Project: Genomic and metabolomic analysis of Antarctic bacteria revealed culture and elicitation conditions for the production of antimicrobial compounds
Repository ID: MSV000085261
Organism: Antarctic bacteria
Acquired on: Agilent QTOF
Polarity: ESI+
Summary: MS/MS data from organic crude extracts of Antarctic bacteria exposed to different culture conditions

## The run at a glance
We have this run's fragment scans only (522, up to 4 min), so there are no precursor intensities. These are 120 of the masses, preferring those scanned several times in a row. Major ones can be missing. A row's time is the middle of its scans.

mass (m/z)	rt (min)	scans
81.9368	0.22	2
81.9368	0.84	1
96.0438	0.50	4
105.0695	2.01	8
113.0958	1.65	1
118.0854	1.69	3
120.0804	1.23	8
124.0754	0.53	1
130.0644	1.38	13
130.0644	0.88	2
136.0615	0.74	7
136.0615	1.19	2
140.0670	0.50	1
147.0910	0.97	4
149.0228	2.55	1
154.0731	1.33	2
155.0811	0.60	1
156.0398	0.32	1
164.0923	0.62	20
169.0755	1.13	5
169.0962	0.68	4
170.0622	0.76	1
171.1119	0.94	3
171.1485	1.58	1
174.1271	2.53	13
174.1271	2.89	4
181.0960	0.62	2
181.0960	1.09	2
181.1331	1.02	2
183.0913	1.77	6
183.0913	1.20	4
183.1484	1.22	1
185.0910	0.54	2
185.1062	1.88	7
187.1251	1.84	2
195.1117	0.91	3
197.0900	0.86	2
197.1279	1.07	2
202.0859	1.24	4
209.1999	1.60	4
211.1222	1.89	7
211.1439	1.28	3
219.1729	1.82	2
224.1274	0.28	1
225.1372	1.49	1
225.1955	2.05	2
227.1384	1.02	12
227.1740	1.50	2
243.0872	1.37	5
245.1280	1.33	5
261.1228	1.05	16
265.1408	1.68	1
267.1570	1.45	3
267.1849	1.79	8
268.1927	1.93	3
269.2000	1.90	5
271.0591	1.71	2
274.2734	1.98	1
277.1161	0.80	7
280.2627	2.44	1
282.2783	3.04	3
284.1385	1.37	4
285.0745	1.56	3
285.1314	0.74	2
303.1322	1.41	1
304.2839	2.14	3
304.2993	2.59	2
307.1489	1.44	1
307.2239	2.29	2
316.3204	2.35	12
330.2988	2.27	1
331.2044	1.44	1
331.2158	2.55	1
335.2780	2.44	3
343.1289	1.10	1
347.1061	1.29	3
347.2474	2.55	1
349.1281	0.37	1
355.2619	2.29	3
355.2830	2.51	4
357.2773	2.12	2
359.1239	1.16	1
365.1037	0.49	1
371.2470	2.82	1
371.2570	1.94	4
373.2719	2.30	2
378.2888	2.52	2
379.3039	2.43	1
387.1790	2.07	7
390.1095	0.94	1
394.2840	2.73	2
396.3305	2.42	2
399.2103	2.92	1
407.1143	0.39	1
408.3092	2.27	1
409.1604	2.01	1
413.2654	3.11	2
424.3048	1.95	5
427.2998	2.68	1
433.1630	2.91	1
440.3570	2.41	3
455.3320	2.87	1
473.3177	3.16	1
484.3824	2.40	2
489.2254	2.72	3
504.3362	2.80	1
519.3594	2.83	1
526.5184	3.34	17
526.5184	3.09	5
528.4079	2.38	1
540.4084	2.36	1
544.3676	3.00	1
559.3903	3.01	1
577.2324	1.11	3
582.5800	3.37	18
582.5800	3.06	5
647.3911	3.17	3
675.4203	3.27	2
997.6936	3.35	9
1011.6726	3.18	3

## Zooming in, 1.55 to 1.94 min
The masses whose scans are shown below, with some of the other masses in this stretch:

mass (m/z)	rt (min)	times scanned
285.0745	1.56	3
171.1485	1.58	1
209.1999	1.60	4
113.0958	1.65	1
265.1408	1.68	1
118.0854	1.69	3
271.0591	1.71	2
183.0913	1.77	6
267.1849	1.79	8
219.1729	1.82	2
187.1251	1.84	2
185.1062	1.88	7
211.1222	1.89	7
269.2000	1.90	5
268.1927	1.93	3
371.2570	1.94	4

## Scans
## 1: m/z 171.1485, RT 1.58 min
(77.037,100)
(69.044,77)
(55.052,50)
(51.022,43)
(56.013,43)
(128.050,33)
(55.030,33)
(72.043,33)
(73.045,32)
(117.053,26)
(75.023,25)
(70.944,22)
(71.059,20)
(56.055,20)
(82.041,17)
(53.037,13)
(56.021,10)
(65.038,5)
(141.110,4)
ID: Ion C9H19N2O+, likely [M+H]+ of C9H18N2O; structure open. This scan alone may not settle the call.
Peak assignments:
m/z 51.022 C4H3+
m/z 53.037 C4H5+
m/z 55.030 C2H3N2+
m/z 55.052 C4H7+
m/z 56.013 C2H2NO+
m/z 65.038 C5H5+
m/z 69.044 C3H5N2+
m/z 71.059 C3H7N2+
m/z 72.043 C3H6NO+ loss of C6H13N
m/z 77.037 C6H5+

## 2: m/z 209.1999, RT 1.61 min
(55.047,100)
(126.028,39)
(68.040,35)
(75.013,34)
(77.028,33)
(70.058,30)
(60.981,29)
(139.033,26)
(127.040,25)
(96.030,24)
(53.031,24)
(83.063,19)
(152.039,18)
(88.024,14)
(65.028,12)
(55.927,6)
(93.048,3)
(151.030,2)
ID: The ion is C13H25N2+. This scan alone may not settle the call. Some main peaks are unassigned, so the spectrum may be mixed.

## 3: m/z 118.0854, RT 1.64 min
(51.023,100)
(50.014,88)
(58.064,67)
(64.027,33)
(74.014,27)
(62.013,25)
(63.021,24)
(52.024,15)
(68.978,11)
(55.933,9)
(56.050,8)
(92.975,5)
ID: The ion is C5H12NO2+. This scan alone may not settle the call.
Peak assignments:
m/z 51.023 C4H3+
m/z 56.050 C3H6N+ loss of C2H6O2
m/z 58.064 C3H8N+ loss of C2H4O2

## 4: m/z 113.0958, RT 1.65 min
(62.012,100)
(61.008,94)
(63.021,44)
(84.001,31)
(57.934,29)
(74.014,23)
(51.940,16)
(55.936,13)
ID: Ion C7H13O+, likely [M+H]+ of C7H12O; structure open. Some main peaks are unassigned, so the spectrum may be mixed.

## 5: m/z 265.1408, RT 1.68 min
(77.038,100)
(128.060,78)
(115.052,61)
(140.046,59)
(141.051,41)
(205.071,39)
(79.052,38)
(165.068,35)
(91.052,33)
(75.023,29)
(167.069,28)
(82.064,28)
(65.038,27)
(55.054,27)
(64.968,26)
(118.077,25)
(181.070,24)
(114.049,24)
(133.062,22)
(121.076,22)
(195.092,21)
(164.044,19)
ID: Best ion formula, uncertain: C15H21O4+. Some main peaks are unassigned, so the spectrum may be mixed.

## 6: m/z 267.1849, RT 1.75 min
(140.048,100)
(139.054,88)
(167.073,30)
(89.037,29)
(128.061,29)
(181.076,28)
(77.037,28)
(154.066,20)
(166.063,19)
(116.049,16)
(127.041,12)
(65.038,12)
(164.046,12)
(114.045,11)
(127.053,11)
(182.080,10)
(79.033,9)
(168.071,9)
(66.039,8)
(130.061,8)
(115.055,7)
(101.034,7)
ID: Probably not a sample metabolite as such: calcium adduct ion, CaC14H29NO+.

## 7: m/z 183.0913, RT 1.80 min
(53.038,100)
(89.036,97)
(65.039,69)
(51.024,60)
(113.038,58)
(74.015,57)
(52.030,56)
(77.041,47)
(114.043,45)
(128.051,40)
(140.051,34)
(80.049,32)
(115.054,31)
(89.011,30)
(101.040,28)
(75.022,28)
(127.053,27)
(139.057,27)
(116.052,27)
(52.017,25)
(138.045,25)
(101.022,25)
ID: Ion C12H11N2+, likely [M+H]+ of C12H10N2; structure open. This scan alone may not settle the call.
Peak assignments:
m/z 51.024 C4H3+
m/z 52.017 C3H2N+
m/z 53.038 C4H5+
m/z 65.039 C5H5+
m/z 80.049 C5H6N+
m/z 101.040 C8H5+ loss of C4H6N2
m/z 113.038 C9H5+ loss of C3H6N2
m/z 115.054 C9H7+ loss of C3H4N2
m/z 127.053 C10H7+ loss of C2H4N2
m/z 128.051 C9H6N+ loss of C3H5N
m/z 140.051 C10H6N+ loss of C2H5N
Chance of each structure for C12H10N2 [M+H]+:
0.07 5,10-dihydrophenazine, c1ccc2c(c1)Nc1ccccc1N2
0.05 9H-carbazol-3-amine, Nc1ccc2[nH]c3ccccc3c2c1
0.88 something else

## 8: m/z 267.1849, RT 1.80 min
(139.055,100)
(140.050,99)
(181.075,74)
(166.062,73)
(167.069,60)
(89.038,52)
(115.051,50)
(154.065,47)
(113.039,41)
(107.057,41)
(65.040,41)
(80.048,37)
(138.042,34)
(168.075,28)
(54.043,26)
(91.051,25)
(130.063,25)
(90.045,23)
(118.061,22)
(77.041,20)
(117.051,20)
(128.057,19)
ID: Probably not a sample metabolite as such: calcium adduct ion, CaC14H29NO+.

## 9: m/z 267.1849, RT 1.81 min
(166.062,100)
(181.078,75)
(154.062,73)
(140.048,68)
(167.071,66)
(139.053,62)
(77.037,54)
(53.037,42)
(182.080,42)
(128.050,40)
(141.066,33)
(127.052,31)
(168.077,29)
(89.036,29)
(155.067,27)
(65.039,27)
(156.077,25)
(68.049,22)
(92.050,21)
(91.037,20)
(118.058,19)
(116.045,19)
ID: The ion is C18H23N2+. This scan alone may not settle the call. Some main peaks are unassigned, so the spectrum may be mixed.

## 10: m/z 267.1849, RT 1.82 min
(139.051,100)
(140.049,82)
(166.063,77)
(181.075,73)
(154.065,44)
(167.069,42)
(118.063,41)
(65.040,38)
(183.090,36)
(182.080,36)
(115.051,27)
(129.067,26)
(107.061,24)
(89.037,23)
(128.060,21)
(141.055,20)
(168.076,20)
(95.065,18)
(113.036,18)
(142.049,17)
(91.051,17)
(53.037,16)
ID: Probably not a sample metabolite as such: calcium adduct ion, CaC14H29NO+.

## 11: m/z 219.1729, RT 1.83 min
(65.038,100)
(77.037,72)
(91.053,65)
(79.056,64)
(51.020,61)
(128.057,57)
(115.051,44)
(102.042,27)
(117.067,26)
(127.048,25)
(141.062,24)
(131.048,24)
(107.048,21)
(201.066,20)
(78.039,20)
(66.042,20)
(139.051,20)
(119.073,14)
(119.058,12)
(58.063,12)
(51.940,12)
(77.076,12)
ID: Best ion formula, uncertain: C15H23O+. Some main peaks are unassigned, so the spectrum may be mixed.

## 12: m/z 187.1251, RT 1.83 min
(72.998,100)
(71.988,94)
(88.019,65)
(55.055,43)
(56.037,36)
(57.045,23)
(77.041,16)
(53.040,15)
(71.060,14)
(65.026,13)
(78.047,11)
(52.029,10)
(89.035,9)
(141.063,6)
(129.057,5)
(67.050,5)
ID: Ion C9H19N2S+, likely [M+H]+ of C9H18N2S; structure open.
Peak assignments:
m/z 53.040 C4H5+
m/z 55.055 C4H7+
m/z 57.045 C2H5N2+
m/z 71.060 C3H7N2+
m/z 77.041 C3H9S+

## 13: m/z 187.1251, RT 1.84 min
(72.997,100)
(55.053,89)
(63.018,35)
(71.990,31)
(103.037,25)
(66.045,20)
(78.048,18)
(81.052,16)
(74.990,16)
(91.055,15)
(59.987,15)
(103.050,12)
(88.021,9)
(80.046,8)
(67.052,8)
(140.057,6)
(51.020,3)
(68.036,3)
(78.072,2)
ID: Ion C9H19N2S+, likely [M+H]+ of C9H18N2S; structure open. This scan alone may not settle the call.
Peak assignments:
m/z 55.053 C4H7+
m/z 71.990 C2H2NS+
m/z 88.021 C3H6NS+ loss of C6H13N
m/z 91.055 C7H7+

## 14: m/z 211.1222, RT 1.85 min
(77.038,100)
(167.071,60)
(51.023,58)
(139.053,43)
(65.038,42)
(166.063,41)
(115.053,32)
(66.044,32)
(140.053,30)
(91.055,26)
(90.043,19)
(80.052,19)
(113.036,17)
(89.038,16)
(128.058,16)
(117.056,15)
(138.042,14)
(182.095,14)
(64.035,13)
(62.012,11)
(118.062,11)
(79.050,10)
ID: Ion C14H15N2+, likely [M+H]+ of C14H14N2; structure open.
Peak assignments:
m/z 51.023 C4H3+
m/z 65.038 C5H5+
m/z 77.038 C6H5+
m/z 89.038 C7H5+
m/z 91.055 C7H7+
m/z 115.053 C9H7+ loss of C5H8N2
m/z 139.053 C11H7+ loss of C3H8N2
m/z 166.063 C12H8N+ loss of C2H7N
m/z 182.095 C13H12N+ loss of CH3N
Chance of each structure for C14H14N2 [M+H]+:
0.07 N,N-diphenylaziridin-1-amine, c1ccc(N(c2ccccc2)N2CC2)cc1
0.05 2-ethenyl-1,1-diphenylhydrazine, C=CNN(c1ccccc1)c1ccccc1
0.88 something else

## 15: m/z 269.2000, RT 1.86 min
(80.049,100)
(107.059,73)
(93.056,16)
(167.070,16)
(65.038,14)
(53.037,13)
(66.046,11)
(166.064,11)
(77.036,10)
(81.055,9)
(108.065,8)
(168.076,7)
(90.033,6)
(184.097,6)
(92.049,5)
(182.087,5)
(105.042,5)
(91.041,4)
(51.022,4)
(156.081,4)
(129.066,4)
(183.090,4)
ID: [M+H]+ of C18H24N2, probably 6PPD, CC(C)CC(C)Nc1ccc(Nc2ccccc2)cc1.
Peak assignments:
m/z 51.022 C4H3+
m/z 53.037 C4H5+
m/z 65.038 C5H5+
m/z 80.049 C5H6N+
m/z 90.033 C6H4N+
m/z 92.049 C6H6N+
m/z 107.059 C6H7N2+
Chance of each structure for C18H24N2 [M+H]+:
0.89 6PPD, CC(C)CC(C)Nc1ccc(Nc2ccccc2)cc1
0.04 4-N-hexan-2-yl-1-N-phenylbenzene-1,4-diamine, CCCCC(C)Nc1ccc(Nc2ccccc2)cc1
0.07 something else

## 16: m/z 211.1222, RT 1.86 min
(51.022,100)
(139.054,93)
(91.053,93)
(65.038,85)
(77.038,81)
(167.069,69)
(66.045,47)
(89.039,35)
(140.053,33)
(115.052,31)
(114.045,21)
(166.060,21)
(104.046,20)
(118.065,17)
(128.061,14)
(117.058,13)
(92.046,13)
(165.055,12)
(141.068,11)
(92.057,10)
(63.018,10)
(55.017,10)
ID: Ion C14H15N2+, likely [M+H]+ of C14H14N2; structure open.
Peak assignments:
m/z 51.022 C4H3+
m/z 65.038 C5H5+
m/z 77.038 C6H5+
m/z 89.039 C7H5+
m/z 91.053 C7H7+
m/z 118.065 C8H8N+ loss of C6H7N
m/z 139.054 C11H7+ loss of C3H8N2
m/z 141.068 C11H9+ loss of C3H6N2
Chance of each structure for C14H14N2 [M+H]+:
0.07 N,N-diphenylaziridin-1-amine, c1ccc(N(c2ccccc2)N2CC2)cc1
0.05 2-ethenyl-1,1-diphenylhydrazine, C=CNN(c1ccccc1)c1ccccc1
0.88 something else

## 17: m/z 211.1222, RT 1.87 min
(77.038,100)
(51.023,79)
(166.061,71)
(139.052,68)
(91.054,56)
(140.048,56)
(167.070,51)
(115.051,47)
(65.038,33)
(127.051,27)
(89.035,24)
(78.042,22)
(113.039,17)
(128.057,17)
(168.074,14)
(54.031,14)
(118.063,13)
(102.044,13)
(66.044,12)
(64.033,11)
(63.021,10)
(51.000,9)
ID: The ion is C14H15N2+. This scan alone may not settle the call. Some main peaks are unassigned, so the spectrum may be mixed.

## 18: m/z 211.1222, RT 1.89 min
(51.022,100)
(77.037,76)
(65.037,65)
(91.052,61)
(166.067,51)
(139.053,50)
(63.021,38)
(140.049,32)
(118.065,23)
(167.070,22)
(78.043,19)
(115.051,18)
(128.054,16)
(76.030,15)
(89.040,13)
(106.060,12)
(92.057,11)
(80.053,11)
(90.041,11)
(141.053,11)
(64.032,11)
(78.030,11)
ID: Ion C14H15N2+, likely [M+H]+ of C14H14N2; structure open.
Peak assignments:
m/z 51.022 C4H3+
m/z 63.021 C5H3+
m/z 65.037 C5H5+
m/z 77.037 C6H5+
m/z 89.040 C7H5+
m/z 118.065 C8H8N+ loss of C6H7N
m/z 139.053 C11H7+ loss of C3H8N2
m/z 140.049 C10H6N+ loss of C4H9N
Chance of each structure for C14H14N2 [M+H]+:
0.07 N,N-diphenylaziridin-1-amine, c1ccc(N(c2ccccc2)N2CC2)cc1
0.05 2-ethenyl-1,1-diphenylhydrazine, C=CNN(c1ccccc1)c1ccccc1
0.88 something else

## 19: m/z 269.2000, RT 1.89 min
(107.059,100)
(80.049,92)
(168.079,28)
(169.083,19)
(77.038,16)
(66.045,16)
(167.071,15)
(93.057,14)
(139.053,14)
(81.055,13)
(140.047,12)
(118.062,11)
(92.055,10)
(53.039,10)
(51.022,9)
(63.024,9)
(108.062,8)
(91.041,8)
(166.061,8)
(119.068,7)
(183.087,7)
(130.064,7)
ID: [M+H]+ of C18H24N2, probably 6PPD, CC(C)CC(C)Nc1ccc(Nc2ccccc2)cc1. Likely class: Organonitrogen compounds.
Peak assignments:
m/z 51.022 C4H3+
m/z 53.039 C4H5+
m/z 63.024 C5H3+
m/z 77.038 C6H5+ phenyl
m/z 80.049 C5H6N+
m/z 107.059 C6H7N2+
m/z 130.064 C9H8N+
m/z 139.053 C11H7+
m/z 168.079 C12H10N+
Chance of each structure for C18H24N2 [M+H]+:
0.87 6PPD, CC(C)CC(C)Nc1ccc(Nc2ccccc2)cc1
0.04 4-N-hexan-2-yl-1-N-phenylbenzene-1,4-diamine, CCCCC(C)Nc1ccc(Nc2ccccc2)cc1
0.09 something else

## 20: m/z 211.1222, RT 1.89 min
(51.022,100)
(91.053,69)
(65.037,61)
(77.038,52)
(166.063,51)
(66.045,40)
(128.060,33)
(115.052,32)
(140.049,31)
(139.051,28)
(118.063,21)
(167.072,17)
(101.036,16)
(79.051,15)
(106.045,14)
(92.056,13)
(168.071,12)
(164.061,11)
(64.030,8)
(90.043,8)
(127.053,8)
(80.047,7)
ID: Ion C14H15N2+, likely [M+H]+ of C14H14N2; structure open.
Peak assignments:
m/z 51.022 C4H3+
m/z 65.037 C5H5+
m/z 77.038 C6H5+
m/z 91.053 C7H7+
m/z 127.053 C10H7+ loss of C4H8N2
m/z 140.049 C10H6N+ loss of C4H9N
m/z 166.063 C12H8N+ loss of C2H7N
Chance of each structure for C14H14N2 [M+H]+:
0.07 N,N-diphenylaziridin-1-amine, c1ccc(N(c2ccccc2)N2CC2)cc1
0.05 2-ethenyl-1,1-diphenylhydrazine, C=CNN(c1ccccc1)c1ccccc1
0.88 something else

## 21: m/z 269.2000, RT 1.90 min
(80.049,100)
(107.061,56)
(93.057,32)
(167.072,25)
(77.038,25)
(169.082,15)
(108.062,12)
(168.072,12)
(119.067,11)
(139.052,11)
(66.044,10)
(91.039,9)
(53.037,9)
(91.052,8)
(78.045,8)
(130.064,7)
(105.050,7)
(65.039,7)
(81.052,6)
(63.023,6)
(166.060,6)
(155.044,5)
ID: [M+H]+ of C18H24N2, probably 6PPD, CC(C)CC(C)Nc1ccc(Nc2ccccc2)cc1.
Peak assignments:
m/z 53.037 C4H5+
m/z 63.023 C5H3+
m/z 65.039 C5H5+
m/z 77.038 C6H5+ phenyl
m/z 80.049 C5H6N+
m/z 91.052 C7H7+
m/z 107.061 C6H7N2+
m/z 130.064 C9H8N+
Chance of each structure for C18H24N2 [M+H]+:
0.86 6PPD, CC(C)CC(C)Nc1ccc(Nc2ccccc2)cc1
0.04 4-N-hexan-2-yl-1-N-phenylbenzene-1,4-diamine, CCCCC(C)Nc1ccc(Nc2ccccc2)cc1
0.10 something else

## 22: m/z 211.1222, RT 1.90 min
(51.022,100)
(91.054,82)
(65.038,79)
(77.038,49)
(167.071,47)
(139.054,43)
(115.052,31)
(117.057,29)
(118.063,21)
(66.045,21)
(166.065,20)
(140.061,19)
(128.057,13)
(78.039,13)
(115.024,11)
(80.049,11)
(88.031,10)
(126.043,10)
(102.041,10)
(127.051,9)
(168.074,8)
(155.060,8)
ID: Ion C14H15N2+, likely [M+H]+ of C14H14N2; structure open.
Peak assignments:
m/z 51.022 C4H3+
m/z 65.038 C5H5+
m/z 77.038 C6H5+
m/z 80.049 C5H6N+
m/z 91.054 C7H7+
m/z 115.052 C9H7+ loss of C5H8N2
m/z 118.063 C8H8N+ loss of C6H7N
m/z 139.054 C11H7+ loss of C3H8N2
m/z 155.060 C10H7N2+ loss of C4H8
m/z 166.065 C12H8N+ loss of C2H7N
Chance of each structure for C14H14N2 [M+H]+:
0.07 N,N-diphenylaziridin-1-amine, c1ccc(N(c2ccccc2)N2CC2)cc1
0.05 2-ethenyl-1,1-diphenylhydrazine, C=CNN(c1ccccc1)c1ccccc1
0.88 something else

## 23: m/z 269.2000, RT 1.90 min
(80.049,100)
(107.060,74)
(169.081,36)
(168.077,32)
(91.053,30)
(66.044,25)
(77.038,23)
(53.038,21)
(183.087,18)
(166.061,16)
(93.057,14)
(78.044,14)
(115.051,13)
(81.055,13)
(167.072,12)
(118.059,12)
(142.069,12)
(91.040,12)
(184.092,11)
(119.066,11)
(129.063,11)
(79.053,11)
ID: Ion C18H25N2+, likely [M+H]+ of C18H24N2; structure open. This scan alone may not settle the call.
Peak assignments:
m/z 53.038 C4H5+
m/z 77.038 C6H5+
m/z 79.053 C6H7+
m/z 80.049 C5H6N+
m/z 91.053 C7H7+
m/z 107.060 C6H7N2+
Chance of each structure for C18H24N2 [M+H]+:
0.22 6PPD, CC(C)CC(C)Nc1ccc(Nc2ccccc2)cc1
0.11 4-N-hexan-2-yl-1-N-phenylbenzene-1,4-diamine, CCCCC(C)Nc1ccc(Nc2ccccc2)cc1
0.67 something else

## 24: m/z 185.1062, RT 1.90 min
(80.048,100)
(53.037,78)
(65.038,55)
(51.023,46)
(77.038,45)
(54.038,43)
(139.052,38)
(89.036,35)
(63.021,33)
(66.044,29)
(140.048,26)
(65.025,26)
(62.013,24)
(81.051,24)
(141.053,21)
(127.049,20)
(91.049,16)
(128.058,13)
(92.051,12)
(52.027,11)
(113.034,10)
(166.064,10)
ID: Ion C12H13N2+, likely [M+H]+ of C12H12N2; structure open.
Peak assignments:
m/z 51.023 C4H3+
m/z 53.037 C4H5+
m/z 65.038 C5H5+
m/z 77.038 C6H5+
m/z 80.048 C5H6N+
m/z 139.052 C11H7+ loss of CH6N2
m/z 140.048 C10H6N+ loss of C2H7N

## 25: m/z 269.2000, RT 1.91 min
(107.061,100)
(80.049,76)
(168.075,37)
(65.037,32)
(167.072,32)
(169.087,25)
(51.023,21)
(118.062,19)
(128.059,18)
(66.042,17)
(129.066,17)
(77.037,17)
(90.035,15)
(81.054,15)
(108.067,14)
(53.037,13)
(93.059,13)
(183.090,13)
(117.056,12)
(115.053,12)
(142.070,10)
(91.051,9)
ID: Ion C18H25N2+, likely [M+H]+ of C18H24N2; structure open.
Peak assignments:
m/z 51.023 C4H3+
m/z 53.037 C4H5+
m/z 65.037 C5H5+
m/z 77.037 C6H5+
m/z 80.049 C5H6N+
m/z 107.061 C6H7N2+
m/z 115.053 C9H7+
m/z 183.090 C12H11N2+ loss of C6H14
Chance of each structure for C18H24N2 [M+H]+:
0.43 6PPD, CC(C)CC(C)Nc1ccc(Nc2ccccc2)cc1
0.14 4-N-hexan-2-yl-1-N-phenylbenzene-1,4-diamine, CCCCC(C)Nc1ccc(Nc2ccccc2)cc1
0.04 1-N-hexyl-4-N-phenylbenzene-1,4-diamine, CCCCCCNc1ccc(Nc2ccccc2)cc1
0.39 something else

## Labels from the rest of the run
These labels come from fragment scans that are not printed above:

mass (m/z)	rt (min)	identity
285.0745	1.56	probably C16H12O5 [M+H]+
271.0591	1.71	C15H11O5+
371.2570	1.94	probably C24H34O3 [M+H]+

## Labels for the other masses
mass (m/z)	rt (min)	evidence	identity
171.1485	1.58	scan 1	probably C9H18N2O [M+H]+
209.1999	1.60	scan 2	probably C13H25N2+ (the spectrum may be mixed)
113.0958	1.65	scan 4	probably C7H12O [M+H]+ (the spectrum may be mixed)
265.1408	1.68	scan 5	tentatively C15H21O4+ (the spectrum may be mixed)
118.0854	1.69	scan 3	probably C5H12NO2+
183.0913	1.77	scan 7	probably C12H10N2 [M+H]+
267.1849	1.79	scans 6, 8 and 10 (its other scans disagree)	probably a calcium adduct ion
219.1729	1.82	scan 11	tentatively C15H23O+ (the spectrum may be mixed)
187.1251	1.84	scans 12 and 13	probably C9H18N2S [M+H]+
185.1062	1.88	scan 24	probably C12H12N2 [M+H]+
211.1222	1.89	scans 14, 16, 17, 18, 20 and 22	probably C14H14N2 [M+H]+
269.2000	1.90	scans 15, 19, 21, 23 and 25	likely 6PPD, C18H24N2 [M+H]+, usually a lab contaminant
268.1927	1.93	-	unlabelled